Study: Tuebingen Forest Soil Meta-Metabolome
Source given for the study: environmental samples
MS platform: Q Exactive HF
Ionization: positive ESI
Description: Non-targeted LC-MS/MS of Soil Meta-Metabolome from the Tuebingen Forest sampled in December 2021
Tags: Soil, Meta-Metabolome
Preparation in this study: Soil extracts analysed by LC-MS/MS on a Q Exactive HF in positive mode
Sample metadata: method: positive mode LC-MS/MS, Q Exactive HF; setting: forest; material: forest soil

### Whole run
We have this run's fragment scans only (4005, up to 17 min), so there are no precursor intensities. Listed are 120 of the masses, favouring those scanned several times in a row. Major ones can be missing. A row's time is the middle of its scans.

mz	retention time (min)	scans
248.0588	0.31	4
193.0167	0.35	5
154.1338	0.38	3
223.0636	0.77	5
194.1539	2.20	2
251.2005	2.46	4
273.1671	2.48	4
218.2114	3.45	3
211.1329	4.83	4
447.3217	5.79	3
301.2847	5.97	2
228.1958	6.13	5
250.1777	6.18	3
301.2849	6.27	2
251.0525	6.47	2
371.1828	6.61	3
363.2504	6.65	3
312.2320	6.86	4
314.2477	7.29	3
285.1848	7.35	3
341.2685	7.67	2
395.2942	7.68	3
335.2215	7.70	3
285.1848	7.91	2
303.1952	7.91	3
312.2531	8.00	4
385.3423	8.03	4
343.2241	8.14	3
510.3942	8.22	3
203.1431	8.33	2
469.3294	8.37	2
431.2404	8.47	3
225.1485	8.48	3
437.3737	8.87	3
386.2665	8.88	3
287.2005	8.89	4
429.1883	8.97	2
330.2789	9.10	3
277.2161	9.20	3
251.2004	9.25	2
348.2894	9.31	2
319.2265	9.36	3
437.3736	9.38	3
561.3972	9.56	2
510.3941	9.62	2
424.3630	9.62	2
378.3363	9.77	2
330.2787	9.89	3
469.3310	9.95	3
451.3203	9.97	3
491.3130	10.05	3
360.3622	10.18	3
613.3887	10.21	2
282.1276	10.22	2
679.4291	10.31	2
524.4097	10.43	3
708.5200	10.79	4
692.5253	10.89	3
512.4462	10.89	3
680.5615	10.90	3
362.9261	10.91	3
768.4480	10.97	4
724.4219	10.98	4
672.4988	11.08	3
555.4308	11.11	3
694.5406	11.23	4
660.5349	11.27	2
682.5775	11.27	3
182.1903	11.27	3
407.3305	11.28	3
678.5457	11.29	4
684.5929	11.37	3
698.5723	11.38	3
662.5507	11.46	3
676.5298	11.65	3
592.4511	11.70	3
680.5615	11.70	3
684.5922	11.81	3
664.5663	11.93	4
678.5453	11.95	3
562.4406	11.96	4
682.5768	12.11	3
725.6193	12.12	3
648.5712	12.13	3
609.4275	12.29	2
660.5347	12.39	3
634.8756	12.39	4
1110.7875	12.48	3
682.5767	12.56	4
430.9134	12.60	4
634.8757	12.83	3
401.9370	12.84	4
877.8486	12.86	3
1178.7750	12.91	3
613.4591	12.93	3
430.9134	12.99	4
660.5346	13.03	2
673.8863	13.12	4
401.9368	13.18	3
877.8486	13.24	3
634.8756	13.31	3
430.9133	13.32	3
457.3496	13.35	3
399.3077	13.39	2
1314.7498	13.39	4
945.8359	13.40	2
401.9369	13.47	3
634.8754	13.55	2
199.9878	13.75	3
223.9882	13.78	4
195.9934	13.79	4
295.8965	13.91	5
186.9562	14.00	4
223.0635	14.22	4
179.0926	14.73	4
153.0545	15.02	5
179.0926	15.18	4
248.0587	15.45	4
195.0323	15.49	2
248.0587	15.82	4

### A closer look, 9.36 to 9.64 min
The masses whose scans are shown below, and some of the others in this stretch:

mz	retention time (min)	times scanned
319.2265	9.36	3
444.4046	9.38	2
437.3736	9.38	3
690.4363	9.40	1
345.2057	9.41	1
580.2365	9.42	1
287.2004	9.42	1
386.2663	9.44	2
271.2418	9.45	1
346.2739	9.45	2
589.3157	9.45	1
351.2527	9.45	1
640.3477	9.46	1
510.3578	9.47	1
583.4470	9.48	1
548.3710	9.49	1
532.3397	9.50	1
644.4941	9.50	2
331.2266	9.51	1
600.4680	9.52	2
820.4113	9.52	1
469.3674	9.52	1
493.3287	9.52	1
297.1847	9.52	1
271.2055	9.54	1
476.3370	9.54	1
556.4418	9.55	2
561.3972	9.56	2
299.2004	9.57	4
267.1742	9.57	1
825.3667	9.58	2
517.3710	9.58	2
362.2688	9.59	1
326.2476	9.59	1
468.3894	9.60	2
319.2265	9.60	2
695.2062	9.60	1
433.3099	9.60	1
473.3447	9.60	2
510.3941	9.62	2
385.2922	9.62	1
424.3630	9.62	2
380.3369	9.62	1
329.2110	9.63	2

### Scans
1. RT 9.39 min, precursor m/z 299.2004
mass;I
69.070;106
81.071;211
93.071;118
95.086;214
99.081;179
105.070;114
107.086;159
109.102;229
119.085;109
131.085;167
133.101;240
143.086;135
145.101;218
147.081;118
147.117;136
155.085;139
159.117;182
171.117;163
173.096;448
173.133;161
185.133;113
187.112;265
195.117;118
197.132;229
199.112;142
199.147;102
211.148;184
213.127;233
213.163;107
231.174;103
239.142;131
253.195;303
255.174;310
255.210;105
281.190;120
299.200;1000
Composition C20H27O2+; not identified further. Estimated probability 1.00.
Peaks:
- m/z 69.070 C5H9+
- m/z 81.071 C6H9+
- m/z 93.071 C7H9+
- m/z 95.086 C7H11+
- m/z 99.081 C6H11O+
- m/z 105.070 C8H9+
- m/z 107.086 C8H11+
- m/z 109.102 C8H13+
- m/z 119.085 C9H11+
- m/z 131.085 C10H11+
- m/z 143.086 C11H11+
- m/z 145.101 C11H13+
- m/z 147.081 C10H11O+
- m/z 147.117 C11H15+
- m/z 155.085 C12H11+
- m/z 159.117 C12H15+
- m/z 171.117 C13H15+
- m/z 173.096 C12H13O+
- m/z 173.133 C13H17+
- m/z 185.133 C14H17+
- m/z 187.112 C13H15O+
- m/z 195.117 C15H15+
- m/z 197.132 C15H17+
- m/z 199.112 C14H15O+
- m/z 211.148 C16H19+
- m/z 213.127 C15H17O+
- m/z 231.174 C16H23O+
- m/z 253.195 C19H25+
- m/z 255.174 C18H23O+
- m/z 281.190 C20H25O+
- m/z 299.200 precursor

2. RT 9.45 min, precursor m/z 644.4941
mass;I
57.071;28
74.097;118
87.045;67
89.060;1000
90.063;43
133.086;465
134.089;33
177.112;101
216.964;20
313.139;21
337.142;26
Likely formula C32H66O11 ([M+NH4]+, ion C32H70NO11+). Estimated probability 0.86. Likely class: Organooxygen compounds.
Peaks:
- m/z 87.045 C4H7O2+
- m/z 89.060 C4H9O2+
- m/z 177.112 C8H17O4+
Chance of each structure for C32H66O11 [M+NH4]+:
- CCCCCCCCCCCCOCCOCCOCCOCCOCCOCCOCCOCCOCCOCCO: 0.37
- CC(C)CC(C)CC(CC(C)C)OCCOCCOCCOCCOCCOCCOCCOCCOCCOCCO: 0.06
- CCCCCCCCCCC(C)OCCOCCOCCOCCOCCOCCOCCOCCOCCOCCO (in silico): 0.04
- other: 0.53

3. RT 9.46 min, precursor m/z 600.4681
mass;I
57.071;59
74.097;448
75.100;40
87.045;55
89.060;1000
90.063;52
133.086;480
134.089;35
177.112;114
Composition C30H66NO10+; not identified further. Estimated probability 0.99. Likely class: Organooxygen compounds.
Peaks:
- m/z 57.071 C4H9+
- m/z 87.045 C4H7O2+
- m/z 89.060 C4H9O2+
- m/z 177.112 C8H17O4+

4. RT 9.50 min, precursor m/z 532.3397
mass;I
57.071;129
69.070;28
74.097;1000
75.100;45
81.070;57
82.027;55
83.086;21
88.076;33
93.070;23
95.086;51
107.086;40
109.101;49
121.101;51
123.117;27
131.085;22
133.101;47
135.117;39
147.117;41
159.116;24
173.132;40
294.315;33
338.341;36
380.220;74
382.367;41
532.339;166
Ion formula probably C32H47NNaO4+. This ion alone may not settle the call. Estimated probability 0.81.
Peaks:
- m/z 57.071 C4H9+
- m/z 74.097 C4H12N+
- m/z 81.070 C6H9+
- m/z 82.027 C2H5NNaO+
- m/z 95.086 C7H11+
- m/z 107.086 C8H11+
- m/z 109.101 C8H13+
- m/z 147.117 C11H15+
- m/z 380.220 C22H31NNaO3+
- m/z 532.339 precursor

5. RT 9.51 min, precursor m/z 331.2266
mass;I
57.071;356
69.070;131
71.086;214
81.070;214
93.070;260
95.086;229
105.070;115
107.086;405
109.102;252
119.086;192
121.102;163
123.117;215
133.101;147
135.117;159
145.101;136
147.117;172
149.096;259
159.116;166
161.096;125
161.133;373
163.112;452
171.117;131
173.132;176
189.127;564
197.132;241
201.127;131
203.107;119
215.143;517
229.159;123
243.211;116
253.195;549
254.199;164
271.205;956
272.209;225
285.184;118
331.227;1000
Likely formula C21H30O3 ([M+H]+, ion C21H31O3+). Estimated probability 0.94. Likely class: Prenol lipids.
Peaks:
- m/z 57.071 C4H9+
- m/z 69.070 C5H9+
- m/z 71.086 C5H11+
- m/z 81.070 C6H9+
- m/z 93.070 C7H9+
- m/z 95.086 C7H11+
- m/z 105.070 C8H9+
- m/z 107.086 C8H11+
- m/z 109.102 C8H13+
- m/z 119.086 C9H11+
- m/z 123.117 C9H15+
- m/z 145.101 C11H13+
- m/z 147.117 C11H15+
- m/z 149.096 C10H13O+
- m/z 159.116 C12H15+
- m/z 161.096 C11H13O+
- m/z 161.133 C12H17+
- m/z 163.112 C11H15O+
- m/z 171.117 C13H15+
- m/z 173.132 C13H17+
- m/z 189.127 C13H17O+
- m/z 197.132 C15H17+
- m/z 201.127 C14H17O+
- m/z 203.107 C13H15O2+
- m/z 215.143 C15H19O+
- m/z 229.159 C16H21O+
- m/z 243.211 C18H27+
- m/z 253.195 C19H25+
- m/z 271.205 C19H27O+
- m/z 331.227 precursor
Chance of each structure for C21H30O3 [M+H]+:
- COC(=O)C1(C)CCCC2(C)C3CC4C(=O)CC3(C=C4C)CCC12: 0.06
- C=CC1(C)CCC2=C(CCC3C(C)(C(=O)OC)CCCC23C)C1=O: 0.04
- other: 0.90

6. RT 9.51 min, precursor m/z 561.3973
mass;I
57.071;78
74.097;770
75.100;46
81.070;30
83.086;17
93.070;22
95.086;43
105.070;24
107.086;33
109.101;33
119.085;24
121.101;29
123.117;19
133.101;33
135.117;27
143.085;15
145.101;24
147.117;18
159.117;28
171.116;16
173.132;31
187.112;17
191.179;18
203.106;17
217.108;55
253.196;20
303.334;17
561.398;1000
Ion formula probably C28H58NaO9+. This ion alone may not settle the call.

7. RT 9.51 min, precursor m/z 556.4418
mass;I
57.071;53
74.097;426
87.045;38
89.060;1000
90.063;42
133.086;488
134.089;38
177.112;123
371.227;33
Composition C28H62NO9+; not identified further. Estimated probability 1.00. Likely class: Organooxygen compounds.
Peaks:
- m/z 57.071 C4H9+
- m/z 89.060 C4H9O2+
- m/z 177.112 C8H17O4+

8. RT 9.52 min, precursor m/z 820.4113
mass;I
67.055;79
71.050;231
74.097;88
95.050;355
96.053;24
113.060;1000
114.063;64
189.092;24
By mass alone: 113.060 C6H9O2+, 95.050 C6H7O+. Formula: undetermined. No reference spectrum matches.

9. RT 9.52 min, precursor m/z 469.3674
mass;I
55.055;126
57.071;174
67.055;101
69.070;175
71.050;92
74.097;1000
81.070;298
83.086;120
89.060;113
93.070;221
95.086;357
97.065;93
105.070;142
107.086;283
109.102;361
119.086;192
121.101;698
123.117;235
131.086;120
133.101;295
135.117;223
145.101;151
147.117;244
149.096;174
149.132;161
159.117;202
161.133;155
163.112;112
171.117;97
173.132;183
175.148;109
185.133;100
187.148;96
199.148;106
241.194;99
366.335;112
Composition C31H49O3+; not identified further. Estimated probability 1.00.
Peaks:
- m/z 55.055 C4H7+
- m/z 57.071 C4H9+
- m/z 67.055 C5H7+
- m/z 69.070 C5H9+
- m/z 71.050 C4H7O+
- m/z 81.070 C6H9+
- m/z 83.086 C6H11+
- m/z 93.070 C7H9+
- m/z 95.086 C7H11+
- m/z 97.065 C6H9O+
- m/z 105.070 C8H9+
- m/z 107.086 C8H11+
- m/z 109.102 C8H13+
- m/z 119.086 C9H11+
- m/z 123.117 C9H15+
- m/z 131.086 C10H11+
- m/z 145.101 C11H13+
- m/z 147.117 C11H15+
- m/z 149.096 C10H13O+
- m/z 149.132 C11H17+
- m/z 159.117 C12H15+
- m/z 161.133 C12H17+
- m/z 163.112 C11H15O+
- m/z 171.117 C13H15+
- m/z 173.132 C13H17+
- m/z 175.148 C13H19+
- m/z 185.133 C14H17+
- m/z 187.148 C14H19+
- m/z 199.148 C15H19+

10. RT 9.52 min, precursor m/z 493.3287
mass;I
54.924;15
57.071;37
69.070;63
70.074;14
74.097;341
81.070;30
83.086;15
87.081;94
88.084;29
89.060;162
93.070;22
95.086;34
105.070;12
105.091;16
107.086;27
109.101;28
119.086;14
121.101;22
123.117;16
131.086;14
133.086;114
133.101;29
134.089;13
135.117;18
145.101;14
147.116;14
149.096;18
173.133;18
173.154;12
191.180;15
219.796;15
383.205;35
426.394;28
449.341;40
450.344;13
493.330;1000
Likely formula C30H46O4 ([M+Na]+, ion C30H46NaO4+). Estimated probability 0.95.
Peaks:
- m/z 57.071 C4H9+
- m/z 69.070 C5H9+
- m/z 81.070 C6H9+
- m/z 83.086 C6H11+
- m/z 87.081 C5H11O+
- m/z 93.070 C7H9+
- m/z 95.086 C7H11+
- m/z 105.091 C5H13O2+
- m/z 107.086 C8H11+
- m/z 109.101 C8H13+
- m/z 119.086 C9H11+
- m/z 123.117 C9H15+
- m/z 131.086 C10H11+
- m/z 145.101 C11H13+
- m/z 147.116 C11H15+
- m/z 149.096 C10H13O+
- m/z 173.133 C13H17+
- m/z 191.180 C14H23+
- m/z 493.330 precursor

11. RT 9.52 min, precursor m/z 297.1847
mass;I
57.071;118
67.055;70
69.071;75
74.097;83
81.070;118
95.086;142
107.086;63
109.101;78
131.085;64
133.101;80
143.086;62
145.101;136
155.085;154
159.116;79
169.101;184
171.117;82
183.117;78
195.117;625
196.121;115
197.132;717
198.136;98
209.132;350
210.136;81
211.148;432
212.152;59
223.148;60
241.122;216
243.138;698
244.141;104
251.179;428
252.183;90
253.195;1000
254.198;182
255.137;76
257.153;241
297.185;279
Composition C20H25O2+; not identified further. Estimated probability 1.00.
Peaks:
- m/z 57.071 C4H9+
- m/z 67.055 C5H7+
- m/z 69.071 C5H9+
- m/z 81.070 C6H9+
- m/z 95.086 C7H11+
- m/z 107.086 C8H11+
- m/z 109.101 C8H13+
- m/z 131.085 C10H11+
- m/z 143.086 C11H11+
- m/z 145.101 C11H13+
- m/z 155.085 C12H11+
- m/z 159.116 C12H15+
- m/z 169.101 C13H13+
- m/z 171.117 C13H15+
- m/z 183.117 C14H15+
- m/z 195.117 C15H15+
- m/z 197.132 C15H17+
- m/z 209.132 C16H17+
- m/z 211.148 C16H19+
- m/z 223.148 C17H19+
- m/z 241.122 C16H17O2+
- m/z 243.138 C16H19O2+
- m/z 251.179 C19H23+
- m/z 253.195 C19H25+
- m/z 255.137 C17H19O2+
- m/z 257.153 C17H21O2+
- m/z 297.185 precursor

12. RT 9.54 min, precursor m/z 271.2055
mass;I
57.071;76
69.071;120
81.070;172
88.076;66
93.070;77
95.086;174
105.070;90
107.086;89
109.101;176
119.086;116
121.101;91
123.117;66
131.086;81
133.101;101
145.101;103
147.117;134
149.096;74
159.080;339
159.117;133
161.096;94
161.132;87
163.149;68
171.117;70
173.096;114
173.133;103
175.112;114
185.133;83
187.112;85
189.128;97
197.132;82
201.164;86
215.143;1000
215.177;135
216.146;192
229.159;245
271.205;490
Composition C19H27O+; not identified further. Estimated probability 0.99.
Peaks:
- m/z 57.071 C4H9+
- m/z 69.071 C5H9+
- m/z 81.070 C6H9+
- m/z 93.070 C7H9+
- m/z 95.086 C7H11+
- m/z 105.070 C8H9+
- m/z 107.086 C8H11+
- m/z 109.101 C8H13+
- m/z 119.086 C9H11+
- m/z 123.117 C9H15+
- m/z 131.086 C10H11+
- m/z 145.101 C11H13+
- m/z 147.117 C11H15+
- m/z 149.096 C10H13O+
- m/z 159.080 C11H11O+
- m/z 159.117 C12H15+
- m/z 161.096 C11H13O+
- m/z 161.132 C12H17+
- m/z 163.149 C12H19+
- m/z 171.117 C13H15+
- m/z 173.096 C12H13O+
- m/z 173.133 C13H17+
- m/z 175.112 C12H15O+
- m/z 185.133 C14H17+
- m/z 187.112 C13H15O+
- m/z 189.128 C13H17O+
- m/z 197.132 C15H17+
- m/z 201.164 C15H21+
- m/z 215.143 C15H19O+
- m/z 229.159 C16H21O+
- m/z 271.205 precursor
Chance of each structure for C19H26O [M+H]+:
- CC1=CC2CC(C)C3CCC(C)c4coc(c43)C2(C)C1: 0.09
- CC=Cc1cc(CC=C(C)C)c(O)c(CC=C(C)C)c1 (in silico): 0.05
- other: 0.86

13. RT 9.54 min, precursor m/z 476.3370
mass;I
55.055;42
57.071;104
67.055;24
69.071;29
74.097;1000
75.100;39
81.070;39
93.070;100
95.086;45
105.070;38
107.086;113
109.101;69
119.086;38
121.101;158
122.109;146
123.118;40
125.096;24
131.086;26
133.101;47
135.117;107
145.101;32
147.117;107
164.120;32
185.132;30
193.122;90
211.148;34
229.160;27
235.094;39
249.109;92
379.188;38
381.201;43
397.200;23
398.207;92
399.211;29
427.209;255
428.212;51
Ion formula probably C28H46NO5+. Estimated probability 0.65.
Peaks:
- m/z 55.055 C4H7+
- m/z 57.071 C4H9+
- m/z 74.097 C4H12N+
- m/z 93.070 C7H9+
- m/z 95.086 C7H11+
- m/z 107.086 C8H11+
- m/z 109.101 C8H13+
- m/z 123.118 C9H15+
- m/z 147.117 C11H15+
- m/z 193.122 C12H17O2+

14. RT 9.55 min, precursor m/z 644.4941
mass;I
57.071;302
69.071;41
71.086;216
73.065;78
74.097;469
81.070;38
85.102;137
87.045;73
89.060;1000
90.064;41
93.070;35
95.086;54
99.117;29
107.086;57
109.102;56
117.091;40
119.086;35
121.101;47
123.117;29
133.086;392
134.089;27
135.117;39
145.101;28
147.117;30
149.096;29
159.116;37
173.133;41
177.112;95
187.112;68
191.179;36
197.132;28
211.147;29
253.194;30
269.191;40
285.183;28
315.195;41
Composition C32H70NO11+; not identified further. Estimated probability 0.99. Likely class: Organooxygen compounds.
Peaks:
- m/z 57.071 C4H9+
- m/z 69.071 C5H9+
- m/z 71.086 C5H11+
- m/z 73.065 C4H9O+
- m/z 85.102 C6H13+
- m/z 87.045 C4H7O2+
- m/z 89.060 C4H9O2+
- m/z 95.086 C7H11+
- m/z 107.086 C8H11+
- m/z 109.102 C8H13+
- m/z 117.091 C6H13O2+
- m/z 173.133 C13H17+
- m/z 177.112 C8H17O4+
- m/z 187.112 C13H15O+
- m/z 315.195 C20H27O3+

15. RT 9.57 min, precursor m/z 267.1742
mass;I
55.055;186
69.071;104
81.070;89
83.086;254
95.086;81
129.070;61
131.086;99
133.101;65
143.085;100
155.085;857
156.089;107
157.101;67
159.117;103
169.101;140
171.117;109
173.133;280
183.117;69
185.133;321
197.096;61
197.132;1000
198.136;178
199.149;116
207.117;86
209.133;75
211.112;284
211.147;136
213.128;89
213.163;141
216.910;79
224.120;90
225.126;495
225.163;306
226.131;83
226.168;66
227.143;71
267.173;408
Composition C19H23O+; not identified further. Estimated probability 1.00.
Peaks:
- m/z 55.055 C4H7+
- m/z 69.071 C5H9+
- m/z 81.070 C6H9+
- m/z 83.086 C6H11+
- m/z 95.086 C7H11+
- m/z 129.070 C10H9+
- m/z 131.086 C10H11+
- m/z 143.085 C11H11+
- m/z 155.085 C12H11+
- m/z 157.101 C12H13+
- m/z 159.117 C12H15+
- m/z 169.101 C13H13+
- m/z 171.117 C13H15+
- m/z 173.133 C13H17+
- m/z 183.117 C14H15+
- m/z 185.133 C14H17+
- m/z 197.096 C14H13O+
- m/z 197.132 C15H17+
- m/z 199.149 C15H19+
- m/z 207.117 C16H15+
- m/z 209.133 C16H17+
- m/z 211.112 C15H15O+
- m/z 213.128 C15H17O+
- m/z 213.163 C16H21+
- m/z 225.163 C17H21+
- m/z 227.143 C16H19O+
- m/z 267.173 precursor

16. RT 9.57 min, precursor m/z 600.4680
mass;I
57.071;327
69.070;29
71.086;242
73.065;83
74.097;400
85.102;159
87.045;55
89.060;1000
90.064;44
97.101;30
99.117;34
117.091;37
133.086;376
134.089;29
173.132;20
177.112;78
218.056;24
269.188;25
Composition C30H66NO10+; not identified further. Estimated probability 1.00. Likely class: Organooxygen compounds.
Peaks:
- m/z 57.071 C4H9+
- m/z 71.086 C5H11+
- m/z 73.065 C4H9O+
- m/z 85.102 C6H13+
- m/z 87.045 C4H7O2+
- m/z 89.060 C4H9O2+
- m/z 177.112 C8H17O4+

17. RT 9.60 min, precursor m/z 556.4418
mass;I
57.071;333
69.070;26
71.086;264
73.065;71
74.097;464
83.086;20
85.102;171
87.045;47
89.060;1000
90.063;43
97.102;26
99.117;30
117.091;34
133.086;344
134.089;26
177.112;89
Composition C28H62NO9+; not identified further. Estimated probability 1.00. Likely class: Organooxygen compounds.
Peaks:
- m/z 57.071 C4H9+
- m/z 71.086 C5H11+
- m/z 73.065 C4H9O+
- m/z 85.102 C6H13+
- m/z 87.045 C4H7O2+
- m/z 89.060 C4H9O2+
- m/z 177.112 C8H17O4+

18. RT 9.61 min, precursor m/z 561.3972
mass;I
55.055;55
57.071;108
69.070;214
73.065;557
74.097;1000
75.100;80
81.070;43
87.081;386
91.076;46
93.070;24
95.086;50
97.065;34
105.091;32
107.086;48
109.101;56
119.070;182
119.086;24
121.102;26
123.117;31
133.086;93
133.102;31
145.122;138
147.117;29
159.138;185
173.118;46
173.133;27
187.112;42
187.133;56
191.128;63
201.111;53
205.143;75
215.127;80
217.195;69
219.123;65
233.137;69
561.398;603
Composition C28H58NaO9+; not identified further. Estimated probability 0.98. Likely class: Organooxygen compounds. This ion alone may not settle the call.
Peaks:
- m/z 55.055 C4H7+
- m/z 57.071 C4H9+
- m/z 69.070 C5H9+
- m/z 73.065 C4H9O+
- m/z 81.070 C6H9+
- m/z 87.081 C5H11O+
- m/z 91.076 C4H11O2+
- m/z 95.086 C7H11+
- m/z 107.086 C8H11+
- m/z 109.101 C8H13+
- m/z 119.070 C5H11O3+
- m/z 145.122 C8H17O2+
- m/z 159.138 C9H19O2+
- m/z 173.118 C9H17O3+
- m/z 187.112 C13H15O+
- m/z 187.133 C10H19O3+
- m/z 191.128 C9H19O4+
- m/z 205.143 C10H21O4+
- m/z 217.195 C16H25+
- m/z 219.123 C10H19O5+
- m/z 561.398 precursor

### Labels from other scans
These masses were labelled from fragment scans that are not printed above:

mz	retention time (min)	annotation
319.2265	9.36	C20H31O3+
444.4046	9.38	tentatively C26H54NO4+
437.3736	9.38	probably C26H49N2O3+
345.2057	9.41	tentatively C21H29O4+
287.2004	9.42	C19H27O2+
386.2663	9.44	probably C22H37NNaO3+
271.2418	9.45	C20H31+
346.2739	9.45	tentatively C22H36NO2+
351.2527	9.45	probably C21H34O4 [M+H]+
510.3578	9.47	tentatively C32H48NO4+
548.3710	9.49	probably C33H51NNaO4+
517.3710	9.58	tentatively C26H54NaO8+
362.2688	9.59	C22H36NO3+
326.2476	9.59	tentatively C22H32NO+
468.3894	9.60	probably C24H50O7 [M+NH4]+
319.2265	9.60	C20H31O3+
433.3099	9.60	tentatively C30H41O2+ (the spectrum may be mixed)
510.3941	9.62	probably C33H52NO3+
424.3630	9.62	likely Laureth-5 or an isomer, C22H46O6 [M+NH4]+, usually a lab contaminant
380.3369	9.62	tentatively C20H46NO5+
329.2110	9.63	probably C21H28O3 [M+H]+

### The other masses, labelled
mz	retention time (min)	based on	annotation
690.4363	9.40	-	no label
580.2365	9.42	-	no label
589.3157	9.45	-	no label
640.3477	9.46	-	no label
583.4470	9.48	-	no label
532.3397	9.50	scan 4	tentatively C32H47NNaO4+
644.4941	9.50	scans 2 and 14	probably C32H66O11 [M+NH4]+
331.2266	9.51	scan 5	probably C21H30O3 [M+H]+
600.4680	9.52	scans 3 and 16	C30H66NO10+
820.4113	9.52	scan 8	no label
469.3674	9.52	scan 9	C31H49O3+
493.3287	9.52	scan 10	probably C30H46O4 [M+Na]+
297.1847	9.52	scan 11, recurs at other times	C20H25O2+ (perhaps background, or a peak's tail)
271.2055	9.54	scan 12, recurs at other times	C19H27O+ (perhaps background, or a peak's tail)
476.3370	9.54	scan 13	tentatively C28H46NO5+
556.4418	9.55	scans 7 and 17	C28H62NO9+
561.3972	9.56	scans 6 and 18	tentatively C28H58NaO9+
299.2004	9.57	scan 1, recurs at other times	C20H27O2+ (perhaps background, or a peak's tail)
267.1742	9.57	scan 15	C19H23O+
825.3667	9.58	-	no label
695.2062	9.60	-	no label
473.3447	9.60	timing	probably [M+Na]+ of the molecule that gives 468.3894 (C24H50O7)
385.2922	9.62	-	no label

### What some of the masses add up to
- At 9.60 min, 2 masses probably come from one molecule, C24H50O7: 468.3894 [M+NH4]+ and 473.3447 [M+Na]+.